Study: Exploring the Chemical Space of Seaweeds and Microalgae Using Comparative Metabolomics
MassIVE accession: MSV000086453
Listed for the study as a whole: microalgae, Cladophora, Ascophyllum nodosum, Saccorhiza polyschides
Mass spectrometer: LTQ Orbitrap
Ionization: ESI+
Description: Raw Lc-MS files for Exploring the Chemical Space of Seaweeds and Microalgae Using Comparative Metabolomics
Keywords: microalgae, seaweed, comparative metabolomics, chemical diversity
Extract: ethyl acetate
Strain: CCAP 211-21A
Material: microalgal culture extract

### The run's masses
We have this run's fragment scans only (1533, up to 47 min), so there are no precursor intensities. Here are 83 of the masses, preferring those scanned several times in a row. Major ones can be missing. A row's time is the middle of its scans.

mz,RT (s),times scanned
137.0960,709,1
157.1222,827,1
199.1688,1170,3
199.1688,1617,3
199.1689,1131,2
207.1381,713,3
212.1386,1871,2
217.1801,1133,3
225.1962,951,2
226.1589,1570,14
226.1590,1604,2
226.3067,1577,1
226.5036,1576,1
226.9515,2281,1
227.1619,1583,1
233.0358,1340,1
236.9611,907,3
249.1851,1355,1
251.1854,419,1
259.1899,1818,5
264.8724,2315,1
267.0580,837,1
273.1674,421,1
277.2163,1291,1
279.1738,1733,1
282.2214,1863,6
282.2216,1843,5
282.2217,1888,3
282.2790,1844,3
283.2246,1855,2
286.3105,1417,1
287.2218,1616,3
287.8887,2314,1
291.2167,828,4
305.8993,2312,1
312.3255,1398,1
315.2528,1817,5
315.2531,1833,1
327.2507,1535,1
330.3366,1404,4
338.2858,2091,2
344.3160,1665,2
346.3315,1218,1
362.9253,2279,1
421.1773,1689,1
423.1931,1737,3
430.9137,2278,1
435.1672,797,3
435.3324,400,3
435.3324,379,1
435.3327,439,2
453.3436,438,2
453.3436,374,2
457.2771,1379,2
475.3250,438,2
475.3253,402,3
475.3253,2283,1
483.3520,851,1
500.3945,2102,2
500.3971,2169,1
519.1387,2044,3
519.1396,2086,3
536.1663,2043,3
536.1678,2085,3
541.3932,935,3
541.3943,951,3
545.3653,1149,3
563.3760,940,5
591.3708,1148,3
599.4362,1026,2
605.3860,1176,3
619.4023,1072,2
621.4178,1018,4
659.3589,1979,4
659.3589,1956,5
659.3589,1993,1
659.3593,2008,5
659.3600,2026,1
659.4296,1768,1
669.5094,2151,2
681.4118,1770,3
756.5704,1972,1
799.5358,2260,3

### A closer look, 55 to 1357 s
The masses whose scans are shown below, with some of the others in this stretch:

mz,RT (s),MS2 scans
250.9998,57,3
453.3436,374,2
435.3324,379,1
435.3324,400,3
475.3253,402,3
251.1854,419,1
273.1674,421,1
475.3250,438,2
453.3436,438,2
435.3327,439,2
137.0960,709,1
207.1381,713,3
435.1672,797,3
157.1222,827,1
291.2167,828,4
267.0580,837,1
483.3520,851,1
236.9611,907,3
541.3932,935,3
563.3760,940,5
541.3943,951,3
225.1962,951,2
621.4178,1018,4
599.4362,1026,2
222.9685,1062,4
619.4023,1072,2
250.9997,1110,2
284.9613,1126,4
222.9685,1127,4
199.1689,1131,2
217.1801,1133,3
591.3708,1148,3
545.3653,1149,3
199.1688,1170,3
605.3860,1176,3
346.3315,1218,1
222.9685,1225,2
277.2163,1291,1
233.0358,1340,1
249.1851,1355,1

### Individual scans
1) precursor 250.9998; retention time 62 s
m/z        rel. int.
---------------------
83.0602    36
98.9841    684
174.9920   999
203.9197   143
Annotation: Ion formula C6H14Cl2O4P+; adduct and structure open. Possibly formed in the source. (p = 0.95)

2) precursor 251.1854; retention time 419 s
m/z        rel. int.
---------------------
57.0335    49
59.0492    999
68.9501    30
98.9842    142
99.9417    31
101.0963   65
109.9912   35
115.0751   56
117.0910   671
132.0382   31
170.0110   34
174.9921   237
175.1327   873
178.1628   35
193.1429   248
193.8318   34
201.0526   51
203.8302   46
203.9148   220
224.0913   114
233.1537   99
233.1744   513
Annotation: Tentatively Tetrapropylene glycol, CC(O)COC(C)COC(C)COC(C)CO (C12H26O5, [M+H]+). (p = 0.66). Likely class: Organooxygen compounds.
Assigned peaks: 57.0335 = C3H5O+; 59.0492 = C3H7O+; 101.0963 = C6H13O+; 115.0751 = C6H11O2+; 117.0910 = C6H13O2+; 175.1327 = C9H19O3+ loss of C3H8O2; 193.1429 = C9H21O4+ loss of C3H6O; 233.1744 = C12H25O4+ loss of H2O
Structure candidates for C12H26O5 [M+H]+, most likely first: Tetrapropylene glycol, CC(O)COC(C)COC(C)COC(C)CO 0.66; something else 0.34

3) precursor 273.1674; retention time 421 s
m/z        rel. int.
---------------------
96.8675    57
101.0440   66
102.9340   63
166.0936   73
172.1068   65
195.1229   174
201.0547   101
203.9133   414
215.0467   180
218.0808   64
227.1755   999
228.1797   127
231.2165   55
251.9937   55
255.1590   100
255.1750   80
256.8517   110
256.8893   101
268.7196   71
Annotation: Comes out with scan 2, and together they fit one molecule, C12H26O5, as [M+H]+ there and [M+Na]+ here. The ion is then C12H26NaO5+.

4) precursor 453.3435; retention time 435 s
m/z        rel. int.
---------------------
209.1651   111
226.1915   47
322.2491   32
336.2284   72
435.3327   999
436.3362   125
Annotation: Tentatively O=C1CCCCC(=O)NCCCCCCNC(=O)CCCCC(=O)NCCCCCCN1 (C24H44N4O4, [M+H]+). (p = 0.65). Likely class: Lactams.
Assigned peaks: 209.1651 = C12H21N2O+; 226.1915 = C12H24N3O+; 336.2284 = C18H30N3O3+; 435.3327 = C24H43N4O3+ loss of H2O
Structure candidates for C24H44N4O4 [M+H]+, most likely first: O=C1CCCCC(=O)NCCCCCCNC(=O)CCCCC(=O)NCCCCCCN1 0.65; O=C1CCCCCNC(=O)CCCCCNC(=O)CCCCCNC(=O)CCCCCN1 0.08; something else 0.27

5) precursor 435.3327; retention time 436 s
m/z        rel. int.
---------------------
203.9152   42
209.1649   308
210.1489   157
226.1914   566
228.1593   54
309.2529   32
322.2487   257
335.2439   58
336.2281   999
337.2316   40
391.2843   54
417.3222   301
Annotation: Comes out with scan 4, and the two masses fit one molecule, C24H44N4O4, as [M+H]+ there and [M+H-H2O]+ here. So this ion is probably C24H43N4O3+.
Assigned peaks: 209.1649 = C12H21N2O+; 210.1489 = C12H20NO2+; 226.1914 = C12H24N3O+; 228.1593 = C12H22NO3+; 322.2487 = C18H32N3O2+; 335.2439 = C18H31N4O2+; 336.2281 = C18H30N3O3+ loss of C6H13N; 417.3222 = C24H41N4O2+ loss of H2O

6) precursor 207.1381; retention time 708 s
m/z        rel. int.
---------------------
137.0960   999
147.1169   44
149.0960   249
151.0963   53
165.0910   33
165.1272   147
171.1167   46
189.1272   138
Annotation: Ion formula C13H19O2+; adduct and structure open. (p = 1.00).
Assigned peaks: 137.0960 = C9H13O+ loss of C4H6O; 147.1169 = C11H15+ loss of C2H4O2; 149.0960 = C10H13O+ loss of C3H6O; 165.1272 = C11H17O+ loss of C2H2O; 171.1167 = C13H15+ loss of 2 H2O; 189.1272 = C13H17O+ loss of H2O

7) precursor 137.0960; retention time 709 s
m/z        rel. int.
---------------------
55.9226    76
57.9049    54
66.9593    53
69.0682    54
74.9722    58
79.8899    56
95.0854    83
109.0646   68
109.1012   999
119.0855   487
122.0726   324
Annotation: Ion formula C9H13O+; adduct and structure open. (p = 1.00).
Assigned peaks: 95.0854 = C7H11+ loss of C2H2O; 109.0646 = C7H9O+ loss of C2H4; 109.1012 = C8H13+ loss of CO; 119.0855 = C9H11+ loss of H2O; 122.0726 = C8H10O+•

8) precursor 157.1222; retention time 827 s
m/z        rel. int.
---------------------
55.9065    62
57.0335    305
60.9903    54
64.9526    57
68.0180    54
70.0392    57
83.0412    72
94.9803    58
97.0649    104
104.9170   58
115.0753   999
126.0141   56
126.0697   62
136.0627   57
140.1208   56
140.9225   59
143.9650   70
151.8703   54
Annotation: C9H17O2+; most likely C9H16O2 as [M+H]+. No structure assigned. (p = 0.80).
Assigned peaks: 57.0335 = C3H5O+; 97.0649 = C6H9O+ loss of C3H8O; 115.0753 = C6H11O2+ loss of C3H6

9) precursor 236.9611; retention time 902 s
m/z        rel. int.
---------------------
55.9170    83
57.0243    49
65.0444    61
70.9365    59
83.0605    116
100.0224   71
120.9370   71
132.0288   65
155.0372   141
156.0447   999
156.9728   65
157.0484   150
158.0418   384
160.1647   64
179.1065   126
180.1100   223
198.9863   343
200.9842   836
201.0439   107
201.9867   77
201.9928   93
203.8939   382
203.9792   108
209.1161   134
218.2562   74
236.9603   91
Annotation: Losses from the precursor: HCl to 200.9842. No formula scored well. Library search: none.

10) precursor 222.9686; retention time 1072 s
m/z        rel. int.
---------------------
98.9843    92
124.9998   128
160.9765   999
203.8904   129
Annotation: Ion formula C4H10Cl2O4P+; adduct and structure open. Possibly formed in the source. (p = 0.95)

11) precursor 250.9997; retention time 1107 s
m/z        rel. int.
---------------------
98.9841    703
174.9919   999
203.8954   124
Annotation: Ion formula C6H14Cl2O4P+; adduct and structure open. Possibly formed in the source. (p = 0.96)

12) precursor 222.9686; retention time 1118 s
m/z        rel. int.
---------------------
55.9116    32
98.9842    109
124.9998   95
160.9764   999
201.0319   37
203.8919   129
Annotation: Ion formula C4H10Cl2O4P+; adduct and structure open. Possibly formed in the source. (p = 0.98)

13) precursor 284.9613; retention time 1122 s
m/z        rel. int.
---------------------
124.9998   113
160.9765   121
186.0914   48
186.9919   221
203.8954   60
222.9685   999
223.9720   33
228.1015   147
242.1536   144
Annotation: C6H12Cl3O4P, seen as [M+H]+. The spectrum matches Tris(2-chloroethyl) phosphate, O=P(OCCCl)(OCCCl)OCCCl (MSI level 2). Stereochemistry is not determined. Class: Organic phosphoric acids and derivatives.

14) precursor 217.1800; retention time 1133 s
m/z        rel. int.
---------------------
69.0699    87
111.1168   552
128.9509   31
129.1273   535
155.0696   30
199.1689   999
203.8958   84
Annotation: C12H25O3+; most likely C12H24O3 as [M+H]+. No structure assigned. (p = 0.99).
Assigned peaks: 69.0699 = C5H9+; 111.1168 = C8H15+; 129.1273 = C8H17O+ loss of C4H8O2; 199.1689 = C12H23O2+ loss of H2O
Structure candidates for C12H24O3 [M+H]+, most likely first: CC(C)C(=O)OCC(C)(C)C(O)C(C)C 0.10; 3-hydroxy-2,4,4-trimethylpentyl 2-methylpropanoate, CC(C)C(=O)OCC(C)C(O)C(C)(C)C 0.03; something else 0.87

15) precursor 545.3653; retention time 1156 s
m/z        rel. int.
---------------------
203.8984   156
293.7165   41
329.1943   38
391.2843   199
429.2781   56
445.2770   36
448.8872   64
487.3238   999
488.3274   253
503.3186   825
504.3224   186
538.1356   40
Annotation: Losses from the precursor: C3H6 to 503.3186. Tentative formulas, best first: C33H53O4S+, score 0.17. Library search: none.

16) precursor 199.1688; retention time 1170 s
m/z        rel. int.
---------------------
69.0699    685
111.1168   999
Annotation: Ion formula C12H23O2+; adduct and structure open. (p = 0.92).
Assigned peaks: 69.0699 = C5H9+; 111.1168 = C8H15+ loss of C4H8O2

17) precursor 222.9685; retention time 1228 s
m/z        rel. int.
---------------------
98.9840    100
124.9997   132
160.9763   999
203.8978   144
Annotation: Best ion formula, uncertain: C4H10Cl2O4P+. (p = 0.71) Likely class: Organic phosphoric acids and derivatives. Possibly formed in the source.

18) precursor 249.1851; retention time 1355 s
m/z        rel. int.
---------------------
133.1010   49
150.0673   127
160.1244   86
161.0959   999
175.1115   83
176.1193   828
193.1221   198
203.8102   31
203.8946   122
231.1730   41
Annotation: Ion formula C16H25O2+; adduct and structure open. (p = 0.96).
Assigned peaks: 133.1010 = C10H13+; 150.0673 = C9H10O2+•; 161.0959 = C11H13O+ loss of C5H12O; 175.1115 = C12H15O+ loss of C4H10O; 176.1193 = C12H16O+•; 193.1221 = C12H17O2+ loss of C4H8

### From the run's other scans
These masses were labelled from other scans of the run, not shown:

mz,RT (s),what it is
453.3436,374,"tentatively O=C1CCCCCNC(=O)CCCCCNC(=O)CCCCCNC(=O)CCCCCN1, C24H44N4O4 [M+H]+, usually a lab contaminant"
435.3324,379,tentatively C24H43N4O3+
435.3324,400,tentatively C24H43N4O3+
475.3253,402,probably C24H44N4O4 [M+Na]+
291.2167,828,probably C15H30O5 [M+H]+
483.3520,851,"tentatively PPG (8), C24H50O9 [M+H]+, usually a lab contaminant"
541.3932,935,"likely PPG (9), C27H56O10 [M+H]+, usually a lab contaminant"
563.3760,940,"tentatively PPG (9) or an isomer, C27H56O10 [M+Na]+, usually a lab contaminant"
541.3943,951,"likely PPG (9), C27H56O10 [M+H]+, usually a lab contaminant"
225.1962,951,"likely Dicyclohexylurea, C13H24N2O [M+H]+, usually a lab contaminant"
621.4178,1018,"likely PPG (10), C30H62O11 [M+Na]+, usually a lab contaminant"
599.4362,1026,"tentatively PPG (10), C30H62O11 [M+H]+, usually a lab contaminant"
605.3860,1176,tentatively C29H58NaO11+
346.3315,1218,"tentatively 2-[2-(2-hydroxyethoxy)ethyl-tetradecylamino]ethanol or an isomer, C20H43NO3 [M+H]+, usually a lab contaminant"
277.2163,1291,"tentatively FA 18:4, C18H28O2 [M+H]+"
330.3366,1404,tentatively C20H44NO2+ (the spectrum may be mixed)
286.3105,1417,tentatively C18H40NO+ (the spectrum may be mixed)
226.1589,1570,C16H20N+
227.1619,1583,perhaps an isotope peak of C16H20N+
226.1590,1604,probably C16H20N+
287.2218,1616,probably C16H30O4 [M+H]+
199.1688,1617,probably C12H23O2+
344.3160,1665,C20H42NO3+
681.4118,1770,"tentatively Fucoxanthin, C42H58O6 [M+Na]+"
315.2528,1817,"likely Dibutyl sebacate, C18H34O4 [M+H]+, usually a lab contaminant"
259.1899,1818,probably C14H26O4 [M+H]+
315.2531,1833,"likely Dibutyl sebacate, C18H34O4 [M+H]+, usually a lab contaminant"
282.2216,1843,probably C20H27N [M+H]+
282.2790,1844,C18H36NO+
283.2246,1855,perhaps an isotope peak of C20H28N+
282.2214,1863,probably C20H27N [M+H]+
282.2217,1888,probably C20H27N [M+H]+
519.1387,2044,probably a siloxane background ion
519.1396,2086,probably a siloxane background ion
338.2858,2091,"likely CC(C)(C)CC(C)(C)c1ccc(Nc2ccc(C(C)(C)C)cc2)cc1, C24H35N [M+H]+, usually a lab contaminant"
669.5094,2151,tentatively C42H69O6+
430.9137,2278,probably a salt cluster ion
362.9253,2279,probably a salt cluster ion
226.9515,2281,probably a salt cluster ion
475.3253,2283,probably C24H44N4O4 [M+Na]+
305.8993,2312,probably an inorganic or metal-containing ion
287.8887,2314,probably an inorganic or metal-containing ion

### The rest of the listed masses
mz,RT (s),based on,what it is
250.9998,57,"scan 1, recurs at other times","probably C6H14Cl2O4P+ (perhaps background, or a peak's tail)"
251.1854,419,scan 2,"tentatively Tetrapropylene glycol, C12H26O5 [M+H]+, usually a lab contaminant"
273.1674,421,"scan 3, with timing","probably [M+Na]+ of the molecule that gives 251.1854 (tentatively Tetrapropylene glycol), usually a lab contaminant"
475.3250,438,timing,"probably [M+Na]+ of the molecule that gives 453.3436 (tentatively O=C1CCCCC(=O)NCCCCCCNC(=O)CCCCC(=O)NCCCCCCN1), usually a lab contaminant"
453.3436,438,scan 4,"tentatively O=C1CCCCC(=O)NCCCCCCNC(=O)CCCCC(=O)NCCCCCCN1, C24H44N4O4 [M+H]+, usually a lab contaminant"
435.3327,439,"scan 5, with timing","probably [M+H-H2O]+ of the molecule that gives 453.3436 (tentatively O=C1CCCCC(=O)NCCCCCCNC(=O)CCCCC(=O)NCCCCCCN1), usually a lab contaminant"
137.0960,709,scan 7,C9H13O+
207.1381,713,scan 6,C13H19O2+
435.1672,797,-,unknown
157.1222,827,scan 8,probably C9H16O2 [M+H]+
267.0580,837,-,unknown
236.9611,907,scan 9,unknown
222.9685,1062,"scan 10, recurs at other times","probably C4H10Cl2O4P+ (perhaps background, or a peak's tail)"
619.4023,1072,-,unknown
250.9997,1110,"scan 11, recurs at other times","probably C6H14Cl2O4P+ (perhaps background, or a peak's tail)"
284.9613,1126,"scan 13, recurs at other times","putatively Tris(2-chloroethyl) phosphate, C6H12Cl3O4P [M+H]+, usually a lab contaminant (perhaps background, or a peak's tail)"
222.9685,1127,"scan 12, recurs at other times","probably C4H10Cl2O4P+ (perhaps background, or a peak's tail)"
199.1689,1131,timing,probably [M+H-H2O]+ of the molecule that gives 217.1801 (C12H24O3)
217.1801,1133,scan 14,probably C12H24O3 [M+H]+
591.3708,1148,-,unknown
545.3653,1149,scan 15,unknown
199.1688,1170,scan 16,C12H23O2+
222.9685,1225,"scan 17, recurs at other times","tentatively C4H10Cl2O4P+ (perhaps background, or a peak's tail)"
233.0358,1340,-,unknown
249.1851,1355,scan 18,C16H25O2+
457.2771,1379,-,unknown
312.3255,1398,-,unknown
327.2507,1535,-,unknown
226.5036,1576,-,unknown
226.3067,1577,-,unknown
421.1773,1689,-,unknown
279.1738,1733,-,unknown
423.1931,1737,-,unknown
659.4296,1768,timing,probably [M+H]+ of the molecule that gives 681.4118 (tentatively Fucoxanthin)
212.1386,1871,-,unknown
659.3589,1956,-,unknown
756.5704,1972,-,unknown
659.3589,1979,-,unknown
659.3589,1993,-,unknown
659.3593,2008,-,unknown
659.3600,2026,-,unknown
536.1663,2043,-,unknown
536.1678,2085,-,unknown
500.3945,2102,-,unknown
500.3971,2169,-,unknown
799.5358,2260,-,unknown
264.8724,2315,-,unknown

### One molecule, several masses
- At 419 s, 2 masses probably come from one molecule, tentatively Tetrapropylene glycol (C12H26O5), usually a lab contaminant: 251.1854 [M+H]+ and 273.1674 [M+Na]+.
- At 438 s, 3 masses probably come from one molecule, tentatively O=C1CCCCC(=O)NCCCCCCNC(=O)CCCCC(=O)NCCCCCCN1 (C24H44N4O4), usually a lab contaminant: 453.3436 [M+H]+, 475.3250 [M+Na]+ and 435.3327 [M+H-H2O]+.
- At 1133 s, 2 masses probably come from one molecule, C12H24O3: 217.1801 [M+H]+ and 199.1689 [M+H-H2O]+.
- At 1770 s, 2 masses probably come from one molecule, tentatively Fucoxanthin (C42H58O6): 681.4118 [M+Na]+ and 659.4296 [M+H]+.